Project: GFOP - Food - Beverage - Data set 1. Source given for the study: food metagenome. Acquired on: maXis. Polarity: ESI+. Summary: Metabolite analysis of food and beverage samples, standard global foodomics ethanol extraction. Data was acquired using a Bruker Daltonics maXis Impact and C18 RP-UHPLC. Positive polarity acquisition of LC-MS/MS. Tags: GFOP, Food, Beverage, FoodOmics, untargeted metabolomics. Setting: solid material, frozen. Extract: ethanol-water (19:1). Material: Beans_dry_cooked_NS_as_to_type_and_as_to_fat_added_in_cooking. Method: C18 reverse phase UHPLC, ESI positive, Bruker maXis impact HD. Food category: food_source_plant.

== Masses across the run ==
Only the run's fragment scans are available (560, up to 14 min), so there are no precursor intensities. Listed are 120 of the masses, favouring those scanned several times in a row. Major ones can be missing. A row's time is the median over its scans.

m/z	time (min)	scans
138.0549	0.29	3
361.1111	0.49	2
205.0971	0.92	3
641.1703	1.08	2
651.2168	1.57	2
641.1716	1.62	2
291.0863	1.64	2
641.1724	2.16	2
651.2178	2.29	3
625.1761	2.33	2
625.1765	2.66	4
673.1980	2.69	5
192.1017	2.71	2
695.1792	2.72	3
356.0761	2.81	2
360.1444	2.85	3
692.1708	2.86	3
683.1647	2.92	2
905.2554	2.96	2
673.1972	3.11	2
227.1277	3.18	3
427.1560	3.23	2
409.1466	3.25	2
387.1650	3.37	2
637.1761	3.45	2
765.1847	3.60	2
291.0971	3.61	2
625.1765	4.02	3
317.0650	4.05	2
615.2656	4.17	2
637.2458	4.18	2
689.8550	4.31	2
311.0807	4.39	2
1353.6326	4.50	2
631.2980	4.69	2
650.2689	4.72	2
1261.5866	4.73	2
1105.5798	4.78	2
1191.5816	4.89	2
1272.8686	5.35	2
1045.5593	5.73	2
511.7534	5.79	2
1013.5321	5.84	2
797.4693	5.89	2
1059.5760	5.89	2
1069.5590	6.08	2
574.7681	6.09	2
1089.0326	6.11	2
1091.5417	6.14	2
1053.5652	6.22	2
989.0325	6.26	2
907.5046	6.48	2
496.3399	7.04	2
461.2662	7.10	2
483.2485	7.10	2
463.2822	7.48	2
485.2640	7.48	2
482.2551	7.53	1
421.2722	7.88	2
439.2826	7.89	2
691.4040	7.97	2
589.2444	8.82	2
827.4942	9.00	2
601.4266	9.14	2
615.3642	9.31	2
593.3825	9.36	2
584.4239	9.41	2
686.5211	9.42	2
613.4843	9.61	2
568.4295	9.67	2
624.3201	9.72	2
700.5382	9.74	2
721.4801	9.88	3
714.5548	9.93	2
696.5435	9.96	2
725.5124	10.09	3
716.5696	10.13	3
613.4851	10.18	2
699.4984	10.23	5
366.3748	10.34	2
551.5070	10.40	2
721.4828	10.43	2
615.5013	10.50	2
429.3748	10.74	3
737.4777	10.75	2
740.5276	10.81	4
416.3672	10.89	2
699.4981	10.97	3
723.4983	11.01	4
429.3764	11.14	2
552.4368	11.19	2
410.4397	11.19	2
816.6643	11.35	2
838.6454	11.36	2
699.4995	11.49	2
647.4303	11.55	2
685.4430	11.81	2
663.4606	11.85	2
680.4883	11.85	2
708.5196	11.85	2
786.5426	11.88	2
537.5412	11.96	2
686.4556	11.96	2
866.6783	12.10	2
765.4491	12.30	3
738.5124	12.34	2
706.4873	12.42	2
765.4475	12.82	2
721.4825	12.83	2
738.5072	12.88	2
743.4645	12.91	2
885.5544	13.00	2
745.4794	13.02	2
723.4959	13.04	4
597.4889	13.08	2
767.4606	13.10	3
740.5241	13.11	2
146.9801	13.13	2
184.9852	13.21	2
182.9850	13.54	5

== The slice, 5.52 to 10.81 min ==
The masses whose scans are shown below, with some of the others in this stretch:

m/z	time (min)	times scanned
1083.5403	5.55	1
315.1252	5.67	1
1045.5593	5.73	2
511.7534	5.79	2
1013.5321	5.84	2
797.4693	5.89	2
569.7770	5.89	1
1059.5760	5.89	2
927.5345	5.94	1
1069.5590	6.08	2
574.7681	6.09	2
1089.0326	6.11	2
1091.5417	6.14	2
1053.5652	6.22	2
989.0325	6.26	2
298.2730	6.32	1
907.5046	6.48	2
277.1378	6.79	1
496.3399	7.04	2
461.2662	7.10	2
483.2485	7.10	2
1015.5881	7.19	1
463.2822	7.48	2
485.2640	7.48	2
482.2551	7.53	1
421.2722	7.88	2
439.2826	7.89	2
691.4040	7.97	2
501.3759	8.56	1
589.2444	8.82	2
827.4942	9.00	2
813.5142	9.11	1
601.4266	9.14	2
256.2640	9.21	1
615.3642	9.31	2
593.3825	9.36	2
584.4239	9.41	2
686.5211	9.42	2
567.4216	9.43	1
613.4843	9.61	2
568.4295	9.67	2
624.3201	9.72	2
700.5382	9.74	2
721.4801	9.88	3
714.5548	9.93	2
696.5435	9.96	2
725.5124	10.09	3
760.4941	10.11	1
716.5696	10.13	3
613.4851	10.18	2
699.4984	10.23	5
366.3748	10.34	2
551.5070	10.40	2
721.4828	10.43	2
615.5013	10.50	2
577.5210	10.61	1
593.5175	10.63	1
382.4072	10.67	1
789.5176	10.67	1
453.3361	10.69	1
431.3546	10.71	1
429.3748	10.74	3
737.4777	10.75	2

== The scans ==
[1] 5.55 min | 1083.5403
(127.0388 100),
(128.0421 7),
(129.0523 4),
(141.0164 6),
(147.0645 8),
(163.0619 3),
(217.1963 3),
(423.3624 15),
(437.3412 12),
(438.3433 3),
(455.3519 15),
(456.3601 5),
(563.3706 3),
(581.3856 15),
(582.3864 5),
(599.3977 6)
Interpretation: Ion C54H83O22+, likely [M+H]+ of C54H82O22; structure open. A better scan would help confirm this. Confidence 0.74.
Candidates, with the chance of each:
- CC1=C(O)C(=O)CC(OC2CC(C)(C)CC3C4=CCC5C6(C)CCC(OC7OC(C(=O)O)C(O)C(O)C7OC7OC(CO)C(O)C(O)C7OC7OC(C)C(O)C(O)C7O)C(C)(CO)C6CCC5(C)C4(C)CCC23C=O)O1 as [M+H]+, p=0.13
- CC1OC(OC2C(OC3C(OC4CCC5(C)C(CCC6(C)C5CC=C5C7CC(C)(COC8OC(CO)C(O)C(O)C8O)CC(=O)C7(C)CCC56C)C4(C)CO)OC(C(=O)O)C(O)C3O)OC(CO)C(O)C2O)C(O)C(O)C1O as [M+H-2H2O]+, p=0.03
- something else, p=0.84
Peak assignments:
- m/z 127.0388 C6H7O3+
- m/z 147.0645 C6H11O4+
- m/z 423.3624 C30H47O+
- m/z 437.3412 C30H45O2+
- m/z 455.3519 C30H47O3+

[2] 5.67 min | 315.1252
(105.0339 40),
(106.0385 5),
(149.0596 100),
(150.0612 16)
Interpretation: Tentatively Diethylene glycol dibenzoate, O=C(OCCOCCOC(=O)c1ccccc1)c1ccccc1 (C18H18O5, [M+H]+). Confidence 0.69.
Candidates for C18H18O5 [M+H]+, with the chance of each:
- Diethylene glycol dibenzoate, O=C(OCCOCCOC(=O)c1ccccc1)c1ccccc1, p=0.69
- something else, p=0.31
Peak assignments:
- m/z 105.0339 C7H5O+
- m/z 149.0596 C9H9O2+ (C9H10O3 lost)

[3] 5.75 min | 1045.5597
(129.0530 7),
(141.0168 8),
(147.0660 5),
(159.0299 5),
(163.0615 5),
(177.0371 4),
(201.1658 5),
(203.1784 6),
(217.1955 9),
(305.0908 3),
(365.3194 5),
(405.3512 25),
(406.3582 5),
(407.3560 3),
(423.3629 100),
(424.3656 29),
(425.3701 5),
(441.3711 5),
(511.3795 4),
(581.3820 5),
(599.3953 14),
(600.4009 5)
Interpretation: Ion C52H85O21+, likely [M+H]+ of C52H84O21; structure open. Confidence 0.95.
Candidates for C52H84O21 [M+H]+, with the chance of each:
- CC1OC(OC2C(OC3C(OC4CCC5(C)C(CCC6(C)C5CC=C5C7CC(C)(C)CC(OC8OCC(O)C(O)C8O)C7(C)CCC56C)C4(C)CO)OC(C(=O)O)C(O)C3O)OCC(O)C2O)C(O)C(O)C1O, p=0.18
- something else, p=0.82
Peak assignments:
- m/z 147.0660 C6H11O4+
- m/z 159.0299 C6H7O5+
- m/z 203.1784 C15H23+
- m/z 217.1955 C16H25+
- m/z 365.3194 C27H41+
- m/z 405.3512 C30H45+
- m/z 423.3629 C30H47O+
- m/z 441.3711 C30H49O2+
- m/z 581.3820 C36H53O6+
- m/z 599.3953 C36H55O7+

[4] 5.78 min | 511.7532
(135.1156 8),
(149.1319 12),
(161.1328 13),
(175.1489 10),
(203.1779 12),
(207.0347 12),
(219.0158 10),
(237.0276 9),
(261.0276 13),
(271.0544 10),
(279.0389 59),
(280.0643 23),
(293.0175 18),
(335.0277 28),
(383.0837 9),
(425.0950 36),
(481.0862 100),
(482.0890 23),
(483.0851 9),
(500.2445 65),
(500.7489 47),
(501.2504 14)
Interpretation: Fragments with one fitting formula: 161.1328 C12H17+, 149.1319 C11H17+.

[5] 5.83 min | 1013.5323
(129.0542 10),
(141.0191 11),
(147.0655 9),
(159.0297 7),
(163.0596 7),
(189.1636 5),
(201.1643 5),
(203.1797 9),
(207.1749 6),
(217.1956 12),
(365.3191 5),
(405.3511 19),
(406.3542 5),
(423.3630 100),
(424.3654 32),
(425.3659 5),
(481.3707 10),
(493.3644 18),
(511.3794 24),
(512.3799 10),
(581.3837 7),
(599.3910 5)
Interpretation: Ion C51H81O20+, likely [M+H]+ of C51H80O20; structure open. Confidence 0.80.
Candidates for C51H80O20 [M+H]+, with the chance of each:
- CC1OC(OC2C(OC3C(OC4CCC5(C)C(CCC6(C)C5CC=C5C7CC(C)(C)CC(OC=CC(=O)O)C7(C)CCC56C)C4(C)CO)OC(C(=O)O)C(O)C3O)OC(CO)C(O)C2O)C(O)C(O)C1O, p=0.45
- something else, p=0.55
Peak assignments:
- m/z 129.0542 C6H9O3+
- m/z 141.0191 C6H5O4+
- m/z 147.0655 C6H11O4+
- m/z 159.0297 C6H7O5+
- m/z 163.0596 C6H11O5+
- m/z 189.1636 C14H21+
- m/z 201.1643 C15H21+
- m/z 203.1797 C15H23+
- m/z 207.1749 C14H23O+
- m/z 217.1956 C16H25+
- m/z 365.3191 C27H41+
- m/z 405.3511 C30H45+
- m/z 423.3630 C30H47O+
- m/z 493.3644 C33H49O3+
- m/z 511.3794 C33H51O4+
- m/z 581.3837 C36H53O6+
- m/z 599.3910 C36H55O7+

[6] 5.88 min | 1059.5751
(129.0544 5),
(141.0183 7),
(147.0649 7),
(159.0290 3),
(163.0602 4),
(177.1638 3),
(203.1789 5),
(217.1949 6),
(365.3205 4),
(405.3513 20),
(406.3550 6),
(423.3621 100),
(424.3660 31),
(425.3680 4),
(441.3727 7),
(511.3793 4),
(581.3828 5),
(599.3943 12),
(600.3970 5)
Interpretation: Ion C53H87O21+, likely [M+H]+ of C53H86O21; structure open. Confidence 0.89.
Peak assignments:
- m/z 129.0544 C6H9O3+
- m/z 141.0183 C6H5O4+
- m/z 147.0649 C6H11O4+
- m/z 203.1789 C15H23+
- m/z 217.1949 C16H25+
- m/z 365.3205 C27H41+
- m/z 405.3513 C30H45+
- m/z 423.3621 C30H47O+
- m/z 441.3727 C30H49O2+
- m/z 599.3943 C36H55O7+

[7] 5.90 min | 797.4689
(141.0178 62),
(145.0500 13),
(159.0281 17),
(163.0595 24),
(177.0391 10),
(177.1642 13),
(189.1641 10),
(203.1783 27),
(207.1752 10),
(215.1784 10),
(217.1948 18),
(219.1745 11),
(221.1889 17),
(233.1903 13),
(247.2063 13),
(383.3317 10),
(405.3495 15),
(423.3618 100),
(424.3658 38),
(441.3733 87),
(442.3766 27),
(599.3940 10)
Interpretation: Tentatively Soyasaponin III, CC1(C)CC(O)C2(C)CCC3(C)C(=CCC4C5(C)CCC(OC6OC(C(=O)O)C(O)C(O)C6OC6OC(CO)C(O)C(O)C6O)C(C)(CO)C5CCC43C)C2C1 or a related isomer (C42H68O14, [M+H]+). Confidence 0.69. Likely class: Prenol lipids.
Peak assignments:
- m/z 141.0178 C6H5O4+
- m/z 145.0500 C6H9O4+
- m/z 159.0281 C6H7O5+
- m/z 163.0595 C6H11O5+
- m/z 177.0391 C6H9O6+
- m/z 177.1642 C13H21+
- m/z 189.1641 C14H21+
- m/z 203.1783 C15H23+
- m/z 207.1752 C14H23O+
- m/z 215.1784 C16H23+
- m/z 217.1948 C16H25+
- m/z 219.1745 C15H23O+
- m/z 221.1889 C15H25O+
- m/z 233.1903 C16H25O+
- m/z 247.2063 C17H27O+
- m/z 383.3317 C27H43O+
- m/z 405.3495 C30H45+
- m/z 423.3618 C30H47O+
- m/z 441.3733 C30H49O2+
- m/z 599.3940 C36H55O7+ (C6H14O7 lost)

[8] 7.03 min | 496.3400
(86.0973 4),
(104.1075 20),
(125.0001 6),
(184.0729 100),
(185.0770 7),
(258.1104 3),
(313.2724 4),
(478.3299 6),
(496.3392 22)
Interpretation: Fragments are those of a lysophosphatidylcholine. Mass fits LPC 16:0, C24H50NO7P, as [M+H]+.
Peak assignments:
- m/z 104.1075 C5H14NO+
- m/z 125.0001 C2H6O4P+
- m/z 184.0729 C5H15NO4P+
- m/z 313.2724 C19H37O3+ (C5H14NO4P lost)
- m/z 478.3299 C24H49NO6P+ (H2O lost)
- m/z 496.3392 precursor

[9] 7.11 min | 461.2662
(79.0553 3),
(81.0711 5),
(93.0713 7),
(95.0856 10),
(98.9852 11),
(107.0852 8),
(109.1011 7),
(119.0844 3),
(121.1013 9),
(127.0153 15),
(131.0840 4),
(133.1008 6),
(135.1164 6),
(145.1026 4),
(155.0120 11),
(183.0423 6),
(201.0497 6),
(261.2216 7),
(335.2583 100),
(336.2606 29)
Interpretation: Ion C23H42O7P+, likely [M+H]+ of C23H41O7P; structure open. Confidence 1.00.
Candidates for C23H41O7P [M+H]+, with the chance of each:
- CCC=CCC=CCC=CCCCCCCCC(=O)OCC(O)COP(=O)(O)OCC, p=0.44
- CCC=CCC=CCC=CCCCCCCCC(=O)OC(CO)COP(=O)(O)OCC (in silico), p=0.04
- something else, p=0.52
Peak assignments:
- m/z 95.0856 C7H11+
- m/z 98.9852 H4O4P+
- m/z 107.0852 C8H11+
- m/z 109.1011 C8H13+
- m/z 121.1013 C9H13+
- m/z 127.0153 C2H8O4P+
- m/z 133.1008 C10H13+
- m/z 135.1164 C10H15+
- m/z 183.0423 C5H12O5P+
- m/z 261.2216 C18H29O+
- m/z 335.2583 C21H35O3+ (C2H7O4P lost)

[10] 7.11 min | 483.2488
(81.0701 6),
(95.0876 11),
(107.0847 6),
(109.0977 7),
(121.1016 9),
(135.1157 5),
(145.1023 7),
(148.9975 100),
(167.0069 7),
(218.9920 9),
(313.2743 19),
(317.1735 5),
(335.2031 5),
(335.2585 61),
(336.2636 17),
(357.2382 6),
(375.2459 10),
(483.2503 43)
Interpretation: Elutes with scan 9, and together they fit one molecule, C23H41O7P, as [M+H]+ there and [M+Na]+ here. That would make the ion C23H41NaO7P+.
Candidates for C23H41O7P [M+Na]+, with the chance of each:
- CCC=CCC=CCC=CCCCCCCCC(=O)OCC(O)COP(=O)(O)OCC, p=0.43
- CCC=CCC=CCC=CCCCCCCCC(=O)OC(CO)COP(=O)(O)OCC (in silico), p=0.03
- something else, p=0.54
Peak assignments:
- m/z 81.0701 C6H9+
- m/z 107.0847 C8H11+
- m/z 121.1016 C9H13+
- m/z 135.1157 C10H15+
- m/z 145.1023 C11H13+
- m/z 148.9975 C2H7NaO4P+
- m/z 167.0069 C2H9NaO5P+
- m/z 313.2743 C19H37O3+ (C4H4NaO4P lost)
- m/z 335.2585 C21H35O3+ (C2H6NaO4P lost)
- m/z 483.2503 precursor

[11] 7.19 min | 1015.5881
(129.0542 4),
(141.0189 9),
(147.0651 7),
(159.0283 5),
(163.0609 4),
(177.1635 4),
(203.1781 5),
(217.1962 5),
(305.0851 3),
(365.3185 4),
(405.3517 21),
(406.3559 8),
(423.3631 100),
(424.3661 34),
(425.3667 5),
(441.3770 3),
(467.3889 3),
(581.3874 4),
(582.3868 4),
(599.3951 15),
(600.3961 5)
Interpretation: Best ion formula, uncertain: C52H87O19+. Confidence 0.55.
Peak assignments:
- m/z 129.0542 C6H9O3+
- m/z 141.0189 C6H5O4+
- m/z 147.0651 C6H11O4+
- m/z 159.0283 C6H7O5+
- m/z 203.1781 C15H23+
- m/z 217.1962 C16H25+
- m/z 405.3517 C30H45+
- m/z 423.3631 C30H47O+
- m/z 599.3951 C36H55O7+

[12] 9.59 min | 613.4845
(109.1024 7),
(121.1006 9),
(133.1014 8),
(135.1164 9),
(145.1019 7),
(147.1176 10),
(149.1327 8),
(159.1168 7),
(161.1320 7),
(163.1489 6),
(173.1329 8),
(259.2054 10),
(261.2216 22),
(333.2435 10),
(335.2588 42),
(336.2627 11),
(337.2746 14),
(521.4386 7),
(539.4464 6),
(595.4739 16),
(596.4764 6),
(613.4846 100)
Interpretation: Composition C39H65O5+; not identified further. Confidence 1.00.
Peak assignments:
- m/z 121.1006 C9H13+
- m/z 133.1014 C10H13+
- m/z 135.1164 C10H15+
- m/z 145.1019 C11H13+
- m/z 147.1176 C11H15+
- m/z 149.1327 C11H17+
- m/z 159.1168 C12H15+
- m/z 161.1320 C12H17+
- m/z 163.1489 C12H19+
- m/z 173.1329 C13H17+
- m/z 259.2054 C18H27O+
- m/z 261.2216 C18H29O+
- m/z 333.2435 C21H33O3+
- m/z 335.2588 C21H35O3+
- m/z 337.2746 C21H37O3+
- m/z 521.4386 C36H57O2+ (C3H8O3 lost)
- m/z 539.4464 C36H59O3+ (C3H6O2 lost)
- m/z 595.4739 C39H63O4+ (H2O lost)
- m/z 613.4846 precursor

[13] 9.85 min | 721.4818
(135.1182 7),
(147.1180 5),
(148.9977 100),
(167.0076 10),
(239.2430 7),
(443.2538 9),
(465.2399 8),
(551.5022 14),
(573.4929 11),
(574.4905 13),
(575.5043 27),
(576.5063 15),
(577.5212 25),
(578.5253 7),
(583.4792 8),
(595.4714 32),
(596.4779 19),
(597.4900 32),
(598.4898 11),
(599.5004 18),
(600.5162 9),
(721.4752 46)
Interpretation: CCC=CCC=CCC=CCCCCCCCC(=O)OC(COC(=O)CCCCCCCCCCCCCCC)COP(=O)(O)OCC or a close isomer (C39H71O8P, [M+Na]+). Confidence 0.91.
Candidates for C39H71O8P [M+Na]+, with the chance of each:
- CCC=CCC=CCC=CCCCCCCCC(=O)OC(COC(=O)CCCCCCCCCCCCCCC)COP(=O)(O)OCC, p=0.31
- CCCC=CCC=CCCCCCCCC(=O)OC(COC(=O)CCCCCCCC=CCCCCCCCC)COP(=O)(O)OCC, p=0.04
- CCC=CCC=CCC=CCCCCCCCCCC(=O)OC(COC(=O)CCCCCCCCCCCCC)COP(=O)(O)OCC, p=0.03
- something else, p=0.62
Peak assignments:
- m/z 147.1180 C11H15+
- m/z 148.9977 C2H7NaO4P+
- m/z 167.0076 C2H9NaO5P+
- m/z 465.2399 C23H39NaO6P+
- m/z 577.5212 C37H69O4+ (C2H2NaO4P lost)
- m/z 598.4898 C37H67NaO4+•
- m/z 599.5004 C37H68NaO4+ (C2H3O4P lost)
- m/z 721.4752 precursor

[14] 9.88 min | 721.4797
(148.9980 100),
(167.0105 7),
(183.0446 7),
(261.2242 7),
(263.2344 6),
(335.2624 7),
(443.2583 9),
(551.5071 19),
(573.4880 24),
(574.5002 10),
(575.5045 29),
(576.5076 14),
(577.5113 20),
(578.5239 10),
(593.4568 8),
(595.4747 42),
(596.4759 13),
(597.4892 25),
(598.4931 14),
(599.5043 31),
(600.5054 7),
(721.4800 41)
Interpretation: CCC=CCC=CCC=CCCCCCCCC(=O)OC(COC(=O)CCCCCCCCCCCCCCC)COP(=O)(O)OCC or a close isomer (C39H71O8P, [M+Na]+). Confidence 0.90.
Candidates for C39H71O8P [M+Na]+, with the chance of each:
- CCC=CCC=CCC=CCCCCCCCC(=O)OC(COC(=O)CCCCCCCCCCCCCCC)COP(=O)(O)OCC, p=0.31
- CCCC=CCC=CCCCCCCCC(=O)OC(COC(=O)CCCCCCCC=CCCCCCCCC)COP(=O)(O)OCC, p=0.04
- CCC=CCC=CCC=CCCCCCCCCCC(=O)OC(COC(=O)CCCCCCCCCCCCC)COP(=O)(O)OCC, p=0.03
- something else, p=0.62
Peak assignments:
- m/z 148.9980 C2H7NaO4P+
- m/z 183.0446 C12H7O2+
- m/z 263.2344 C16H32NaO+
- m/z 551.5071 C35H67O4+ (C4H4NaO4P lost)
- m/z 597.4892 C37H66NaO4+ (C2H5O4P lost)
- m/z 598.4931 C37H67NaO4+•
- m/z 599.5043 C37H68NaO4+ (C2H3O4P lost)
- m/z 721.4800 precursor

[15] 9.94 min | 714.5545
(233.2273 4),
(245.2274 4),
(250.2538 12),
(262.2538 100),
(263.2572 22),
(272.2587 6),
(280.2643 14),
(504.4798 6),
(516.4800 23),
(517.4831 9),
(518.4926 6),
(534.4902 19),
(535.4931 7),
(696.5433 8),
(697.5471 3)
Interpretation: Tentatively the lipid HexCer 34:2;O3 (C40H75NO9, [M+H]+). Confidence 0.53.
Peak assignments:
- m/z 233.2273 C17H29+
- m/z 250.2538 C17H32N+
- m/z 262.2538 C18H32N+
- m/z 272.2587 C16H34NO2+
- m/z 280.2643 C18H34NO+
- m/z 504.4798 C33H62NO2+
- m/z 516.4800 C34H62NO2+ (C6H14O7 lost)
- m/z 518.4926 C34H64NO2+ (C6H12O7 lost)
- m/z 534.4902 C34H64NO3+ (C6H12O6 lost)
- m/z 696.5433 C40H74NO8+ (H2O lost)

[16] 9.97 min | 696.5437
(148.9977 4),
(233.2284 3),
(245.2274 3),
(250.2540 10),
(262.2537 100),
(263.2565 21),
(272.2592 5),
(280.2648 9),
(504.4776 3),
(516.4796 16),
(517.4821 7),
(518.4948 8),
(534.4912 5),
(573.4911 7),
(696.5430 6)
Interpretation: Elutes with scan 15, and the two masses fit one molecule, C40H75NO9, as [M+H]+ there and [M+H-H2O]+ here. That would make the ion C40H74NO8+.
Peak assignments:
- m/z 250.2540 C17H32N+
- m/z 262.2537 C18H32N+
- m/z 272.2592 C16H34NO2+
- m/z 280.2648 C18H34NO+
- m/z 516.4796 C34H62NO2+ (C6H12O6 lost)
- m/z 518.4948 C34H64NO2+ (C6H10O6 lost)
- m/z 534.4912 C34H64NO3+ (C6H10O5 lost)
- m/z 573.4911 C37H65O4+ (C3H9NO4 lost)
- m/z 696.5430 precursor

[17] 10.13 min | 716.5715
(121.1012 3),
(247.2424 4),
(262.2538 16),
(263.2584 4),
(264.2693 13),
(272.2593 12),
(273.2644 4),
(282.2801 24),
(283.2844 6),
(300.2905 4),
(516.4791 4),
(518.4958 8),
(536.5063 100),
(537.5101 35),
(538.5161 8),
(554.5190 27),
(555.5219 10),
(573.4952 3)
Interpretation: Ion C40H78NO9+, likely [M+H]+ of C40H77NO9; structure open. Confidence 0.97. Likely class: Sphingolipids.
Peak assignments:
- m/z 262.2538 C18H32N+
- m/z 264.2693 C18H34N+
- m/z 272.2593 C16H34NO2+
- m/z 282.2801 C18H36NO+
- m/z 300.2905 C18H38NO2+
- m/z 518.4958 C34H64NO2+ (C6H14O7 lost)
- m/z 536.5063 C34H66NO3+ (C6H12O6 lost)

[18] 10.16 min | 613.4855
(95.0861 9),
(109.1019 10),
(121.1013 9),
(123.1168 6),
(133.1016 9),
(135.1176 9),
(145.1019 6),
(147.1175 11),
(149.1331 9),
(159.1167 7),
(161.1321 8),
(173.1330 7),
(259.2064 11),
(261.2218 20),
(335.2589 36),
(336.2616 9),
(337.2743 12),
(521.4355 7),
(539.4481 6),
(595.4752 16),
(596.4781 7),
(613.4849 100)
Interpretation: Ion C39H65O5+, likely [M+H]+ of C39H64O5; structure open. Confidence 0.95.
Peak assignments:
- m/z 95.0861 C7H11+
- m/z 109.1019 C8H13+
- m/z 121.1013 C9H13+
- m/z 123.1168 C9H15+
- m/z 133.1016 C10H13+
- m/z 135.1176 C10H15+
- m/z 145.1019 C11H13+
- m/z 147.1175 C11H15+
- m/z 149.1331 C11H17+
- m/z 159.1167 C12H15+
- m/z 161.1321 C12H17+
- m/z 173.1330 C13H17+
- m/z 259.2064 C18H27O+
- m/z 261.2218 C18H29O+
- m/z 335.2589 C21H35O3+
- m/z 337.2743 C21H37O3+
- m/z 521.4355 C36H57O2+ (C3H8O3 lost)
- m/z 539.4481 C36H59O3+ (C3H6O2 lost)
- m/z 595.4752 C39H63O4+ (H2O lost)
- m/z 613.4849 precursor

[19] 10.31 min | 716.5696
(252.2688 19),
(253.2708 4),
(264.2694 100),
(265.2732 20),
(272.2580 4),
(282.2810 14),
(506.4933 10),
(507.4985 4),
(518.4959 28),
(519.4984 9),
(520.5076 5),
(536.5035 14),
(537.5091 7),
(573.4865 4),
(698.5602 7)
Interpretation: Ion C40H78NO9+, likely [M+H]+ of C40H77NO9; structure open. Confidence 1.00. Likely class: Sphingolipids.
Peak assignments:
- m/z 252.2688 C17H34N+
- m/z 264.2694 C18H34N+
- m/z 282.2810 C18H36NO+
- m/z 506.4933 C33H64NO2+
- m/z 518.4959 C34H64NO2+ (C6H14O7 lost)
- m/z 520.5076 C34H66NO2+ (C6H12O7 lost)
- m/z 536.5035 C34H66NO3+ (C6H12O6 lost)
- m/z 573.4865 C37H65O4+
- m/z 698.5602 C40H76NO8+ (H2O lost)

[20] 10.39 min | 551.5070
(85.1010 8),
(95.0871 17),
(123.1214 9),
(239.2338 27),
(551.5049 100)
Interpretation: Composition C35H67O4+; not identified further. A better scan would help confirm this.

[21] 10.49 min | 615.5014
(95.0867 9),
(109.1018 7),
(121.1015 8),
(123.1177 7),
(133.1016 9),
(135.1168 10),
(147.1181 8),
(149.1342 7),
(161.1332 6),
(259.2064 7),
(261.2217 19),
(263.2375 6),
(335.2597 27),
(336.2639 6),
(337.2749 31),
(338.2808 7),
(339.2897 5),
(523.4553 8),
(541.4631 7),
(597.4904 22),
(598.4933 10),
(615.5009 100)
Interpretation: Best ion formula, uncertain: C39H67O5+.
Peak assignments:
- m/z 95.0867 C7H11+
- m/z 109.1018 C8H13+
- m/z 121.1015 C9H13+
- m/z 123.1177 C9H15+
- m/z 133.1016 C10H13+
- m/z 135.1168 C10H15+
- m/z 161.1332 C12H17+
- m/z 259.2064 C18H27O+
- m/z 261.2217 C18H29O+
- m/z 263.2375 C18H31O+
- m/z 335.2597 C21H35O3+
- m/z 337.2749 C21H37O3+
- m/z 339.2897 C21H39O3+
- m/z 541.4631 C36H61O3+ (C3H6O2 lost)
- m/z 597.4904 C39H65O4+ (H2O lost)
- m/z 615.5009 precursor

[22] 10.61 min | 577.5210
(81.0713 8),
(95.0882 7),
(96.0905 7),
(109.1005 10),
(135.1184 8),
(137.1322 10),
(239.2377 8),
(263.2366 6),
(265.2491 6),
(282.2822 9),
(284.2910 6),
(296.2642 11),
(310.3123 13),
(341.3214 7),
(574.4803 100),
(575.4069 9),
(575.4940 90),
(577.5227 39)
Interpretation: Best ion formula, uncertain: C37H69O4+. A better scan would help confirm this. Some main peaks are unassigned, so the spectrum may be mixed.

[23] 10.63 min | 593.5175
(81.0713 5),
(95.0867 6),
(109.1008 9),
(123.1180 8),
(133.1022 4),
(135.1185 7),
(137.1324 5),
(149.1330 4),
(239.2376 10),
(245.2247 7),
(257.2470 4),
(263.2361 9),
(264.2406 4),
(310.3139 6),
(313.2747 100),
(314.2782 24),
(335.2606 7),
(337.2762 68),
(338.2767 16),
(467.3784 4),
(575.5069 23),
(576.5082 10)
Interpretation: Best ion formula, uncertain: C37H69O5+.
Peak assignments:
- m/z 95.0867 C7H11+
- m/z 109.1008 C8H13+
- m/z 123.1180 C9H15+
- m/z 137.1324 C10H17+
- m/z 149.1330 C11H17+
- m/z 239.2376 C16H31O+
- m/z 245.2247 C18H29+
- m/z 263.2361 C18H31O+
- m/z 313.2747 C19H37O3+
- m/z 335.2606 C21H35O3+
- m/z 337.2762 C21H37O3+
- m/z 575.5069 C37H67O4+ (H2O lost)

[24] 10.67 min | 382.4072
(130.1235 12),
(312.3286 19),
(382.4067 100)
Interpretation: Best ion formula, uncertain: C25H52NO+. A better scan would help confirm this.

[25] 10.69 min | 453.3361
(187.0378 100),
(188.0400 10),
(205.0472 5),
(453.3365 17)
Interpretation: Best ion formula, uncertain: C28H46NaO3+.

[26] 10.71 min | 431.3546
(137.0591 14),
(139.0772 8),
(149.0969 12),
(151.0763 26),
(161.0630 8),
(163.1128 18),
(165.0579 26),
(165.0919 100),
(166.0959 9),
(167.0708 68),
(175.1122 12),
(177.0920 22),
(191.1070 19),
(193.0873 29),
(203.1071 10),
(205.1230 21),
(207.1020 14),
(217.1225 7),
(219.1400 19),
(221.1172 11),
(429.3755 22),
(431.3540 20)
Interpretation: Best ion formula, uncertain: C28H47O3+. A better scan would help confirm this. Confidence 0.68.
Candidates for C28H46O3 [M+H]+, with the chance of each:
- CC1=C(C)C2=C(CCC(C)(CCCC(C)CCCC(C)CCCC(C)C)O2)C(=O)C1=O, p=0.07
- CC(=CCC1=C(O)C(C)=C(C)C(=O)C1=O)CCCC(C)CCCC(C)CCCC(C)C, p=0.04
- Cc1c(O)cc2c(c1C)OC(C)(CCCC(C)CCCC(C)CCCC(C)C)CC2=O, p=0.03
- something else, p=0.86
Peak assignments:
- m/z 137.0591 C8H9O2+
- m/z 149.0969 C10H13O+
- m/z 151.0763 C9H11O2+
- m/z 163.1128 C11H15O+
- m/z 165.0919 C10H13O2+
- m/z 167.0708 C9H11O3+
- m/z 175.1122 C12H15O+
- m/z 177.0920 C11H13O2+
- m/z 191.1070 C12H15O2+
- m/z 193.0873 C11H13O3+
- m/z 203.1071 C13H15O2+
- m/z 205.1230 C13H17O2+
- m/z 207.1020 C12H15O3+
- m/z 217.1225 C14H17O2+
- m/z 221.1172 C13H17O3+
- m/z 431.3540 precursor

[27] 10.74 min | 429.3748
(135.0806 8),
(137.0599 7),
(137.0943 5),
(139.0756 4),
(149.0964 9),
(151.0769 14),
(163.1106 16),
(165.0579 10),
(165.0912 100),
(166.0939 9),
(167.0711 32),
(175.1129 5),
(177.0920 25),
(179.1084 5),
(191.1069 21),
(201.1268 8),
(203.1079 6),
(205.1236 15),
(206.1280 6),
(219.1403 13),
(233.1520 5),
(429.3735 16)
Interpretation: Best ion formula, uncertain: C29H49O2+. Confidence 0.58.
Peak assignments:
- m/z 135.0806 C9H11O+
- m/z 137.0599 C8H9O2+
- m/z 139.0756 C8H11O2+
- m/z 149.0964 C10H13O+
- m/z 163.1106 C11H15O+
- m/z 165.0912 C10H13O2+
- m/z 175.1129 C12H15O+
- m/z 177.0920 C11H13O2+
- m/z 191.1069 C12H15O2+
- m/z 201.1268 C14H17O+
- m/z 203.1079 C13H15O2+
- m/z 205.1236 C13H17O2+
- m/z 233.1520 C15H21O2+ (C14H28 lost)
- m/z 429.3735 precursor

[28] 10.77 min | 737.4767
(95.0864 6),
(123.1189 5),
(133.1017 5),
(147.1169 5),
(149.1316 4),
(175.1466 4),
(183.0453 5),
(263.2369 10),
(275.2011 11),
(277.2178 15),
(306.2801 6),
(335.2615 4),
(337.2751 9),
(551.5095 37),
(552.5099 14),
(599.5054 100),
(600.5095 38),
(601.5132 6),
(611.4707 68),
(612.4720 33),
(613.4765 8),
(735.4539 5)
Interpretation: Fragments with one fitting formula: 133.1017 C10H13+, 95.0864 C7H11+.

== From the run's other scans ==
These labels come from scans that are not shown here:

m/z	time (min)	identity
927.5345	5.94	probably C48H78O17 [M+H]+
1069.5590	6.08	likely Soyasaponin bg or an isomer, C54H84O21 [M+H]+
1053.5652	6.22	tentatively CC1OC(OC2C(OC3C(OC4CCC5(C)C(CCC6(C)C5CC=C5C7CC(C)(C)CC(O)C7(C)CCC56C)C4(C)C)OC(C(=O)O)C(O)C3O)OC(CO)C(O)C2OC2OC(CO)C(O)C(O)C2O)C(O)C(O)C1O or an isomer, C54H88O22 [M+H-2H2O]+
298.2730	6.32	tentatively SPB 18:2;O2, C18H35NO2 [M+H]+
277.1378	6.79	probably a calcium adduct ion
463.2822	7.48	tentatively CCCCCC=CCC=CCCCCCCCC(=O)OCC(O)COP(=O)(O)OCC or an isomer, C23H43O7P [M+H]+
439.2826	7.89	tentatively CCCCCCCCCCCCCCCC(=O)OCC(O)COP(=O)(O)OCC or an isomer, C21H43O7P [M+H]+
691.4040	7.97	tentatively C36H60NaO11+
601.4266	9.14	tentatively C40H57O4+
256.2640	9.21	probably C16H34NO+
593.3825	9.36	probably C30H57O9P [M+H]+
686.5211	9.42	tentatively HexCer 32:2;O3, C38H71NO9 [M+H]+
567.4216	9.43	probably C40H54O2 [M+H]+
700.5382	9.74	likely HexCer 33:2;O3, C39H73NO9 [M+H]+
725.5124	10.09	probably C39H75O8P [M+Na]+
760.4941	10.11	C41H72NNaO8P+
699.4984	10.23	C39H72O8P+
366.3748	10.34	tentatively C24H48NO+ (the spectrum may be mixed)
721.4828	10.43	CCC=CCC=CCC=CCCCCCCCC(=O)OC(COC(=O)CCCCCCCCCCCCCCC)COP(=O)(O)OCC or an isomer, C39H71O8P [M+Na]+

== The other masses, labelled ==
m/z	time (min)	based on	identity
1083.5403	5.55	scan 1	probably C54H82O22 [M+H]+
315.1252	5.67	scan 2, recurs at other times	tentatively Diethylene glycol dibenzoate, C18H18O5 [M+H]+, usually a lab contaminant (perhaps background, or a peak's tail)
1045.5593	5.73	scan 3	probably C52H84O21 [M+H]+
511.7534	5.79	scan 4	no label
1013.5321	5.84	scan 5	probably C51H80O20 [M+H]+
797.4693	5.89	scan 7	tentatively Soyasaponin III or an isomer, C42H68O14 [M+H]+
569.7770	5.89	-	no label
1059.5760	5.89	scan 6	probably C53H86O21 [M+H]+
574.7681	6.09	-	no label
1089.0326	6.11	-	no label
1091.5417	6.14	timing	probably [M+Na]+ of the molecule that gives 1069.5590 (likely Soyasaponin bg or an isomer)
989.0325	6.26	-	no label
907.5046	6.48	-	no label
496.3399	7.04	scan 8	LPC 16:0, C24H50NO7P [M+H]+
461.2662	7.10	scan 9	probably C23H41O7P [M+H]+
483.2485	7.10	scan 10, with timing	probably [M+Na]+ of the molecule that gives 461.2662 (C23H41O7P)
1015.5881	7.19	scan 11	tentatively C52H87O19+
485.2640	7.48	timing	probably [M+Na]+ of the molecule that gives 463.2822 (tentatively CCCCCC=CCC=CCCCCCCCC(=O)OCC(O)COP(=O)(O)OCC or an isomer)
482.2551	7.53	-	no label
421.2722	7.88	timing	probably [M+H-H2O]+ of the molecule that gives 439.2826 (tentatively CCCCCCCCCCCCCCCC(=O)OCC(O)COP(=O)(O)OCC or an isomer)
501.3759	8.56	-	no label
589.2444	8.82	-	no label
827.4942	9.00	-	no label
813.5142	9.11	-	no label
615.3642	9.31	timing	probably [M+Na]+ of the molecule that gives 593.3825 (C30H57O9P)
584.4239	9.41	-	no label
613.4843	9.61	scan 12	C39H65O5+
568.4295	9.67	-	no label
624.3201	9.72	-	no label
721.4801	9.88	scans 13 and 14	CCC=CCC=CCC=CCCCCCCCC(=O)OC(COC(=O)CCCCCCCCCCCCCCC)COP(=O)(O)OCC or an isomer, C39H71O8P [M+Na]+
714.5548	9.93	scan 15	tentatively HexCer 34:2;O3, C40H75NO9 [M+H]+
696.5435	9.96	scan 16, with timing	probably [M+H-H2O]+ of the molecule that gives 714.5548 (tentatively HexCer 34:2;O3)
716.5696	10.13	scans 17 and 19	probably C40H77NO9 [M+H]+
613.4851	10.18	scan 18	probably C39H64O5 [M+H]+
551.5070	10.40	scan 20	probably C35H67O4+
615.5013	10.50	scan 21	tentatively C39H67O5+
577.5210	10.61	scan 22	tentatively C37H69O4+ (the spectrum may be mixed)
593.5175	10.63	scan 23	tentatively C37H69O5+
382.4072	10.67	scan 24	tentatively C25H52NO+
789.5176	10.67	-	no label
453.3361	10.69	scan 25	tentatively C28H46NaO3+
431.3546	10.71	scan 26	tentatively C28H47O3+
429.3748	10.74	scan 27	tentatively C29H49O2+
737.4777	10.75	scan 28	no label

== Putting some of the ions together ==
- At 6.08 min, 2 masses probably come from one molecule, likely Soyasaponin bg or an isomer (C54H84O21): 1069.5590 [M+H]+ and 1091.5417 [M+Na]+.
- At 7.10 min, 2 masses probably come from one molecule, C23H41O7P: 461.2662 [M+H]+ and 483.2485 [M+Na]+.
- At 7.48 min, 2 masses probably come from one molecule, tentatively CCCCCC=CCC=CCCCCCCCC(=O)OCC(O)COP(=O)(O)OCC or an isomer (C23H43O7P): 463.2822 [M+H]+ and 485.2640 [M+Na]+.
- At 7.89 min, 2 masses probably come from one molecule, tentatively CCCCCCCCCCCCCCCC(=O)OCC(O)COP(=O)(O)OCC or an isomer (C21H43O7P): 439.2826 [M+H]+ and 421.2722 [M+H-H2O]+.
- At 9.36 min, 2 masses probably come from one molecule, C30H57O9P: 593.3825 [M+H]+ and 615.3642 [M+Na]+.
- At 9.93 min, 2 masses probably come from one molecule, tentatively HexCer 34:2;O3 (C40H75NO9): 714.5548 [M+H]+ and 696.5435 [M+H-H2O]+.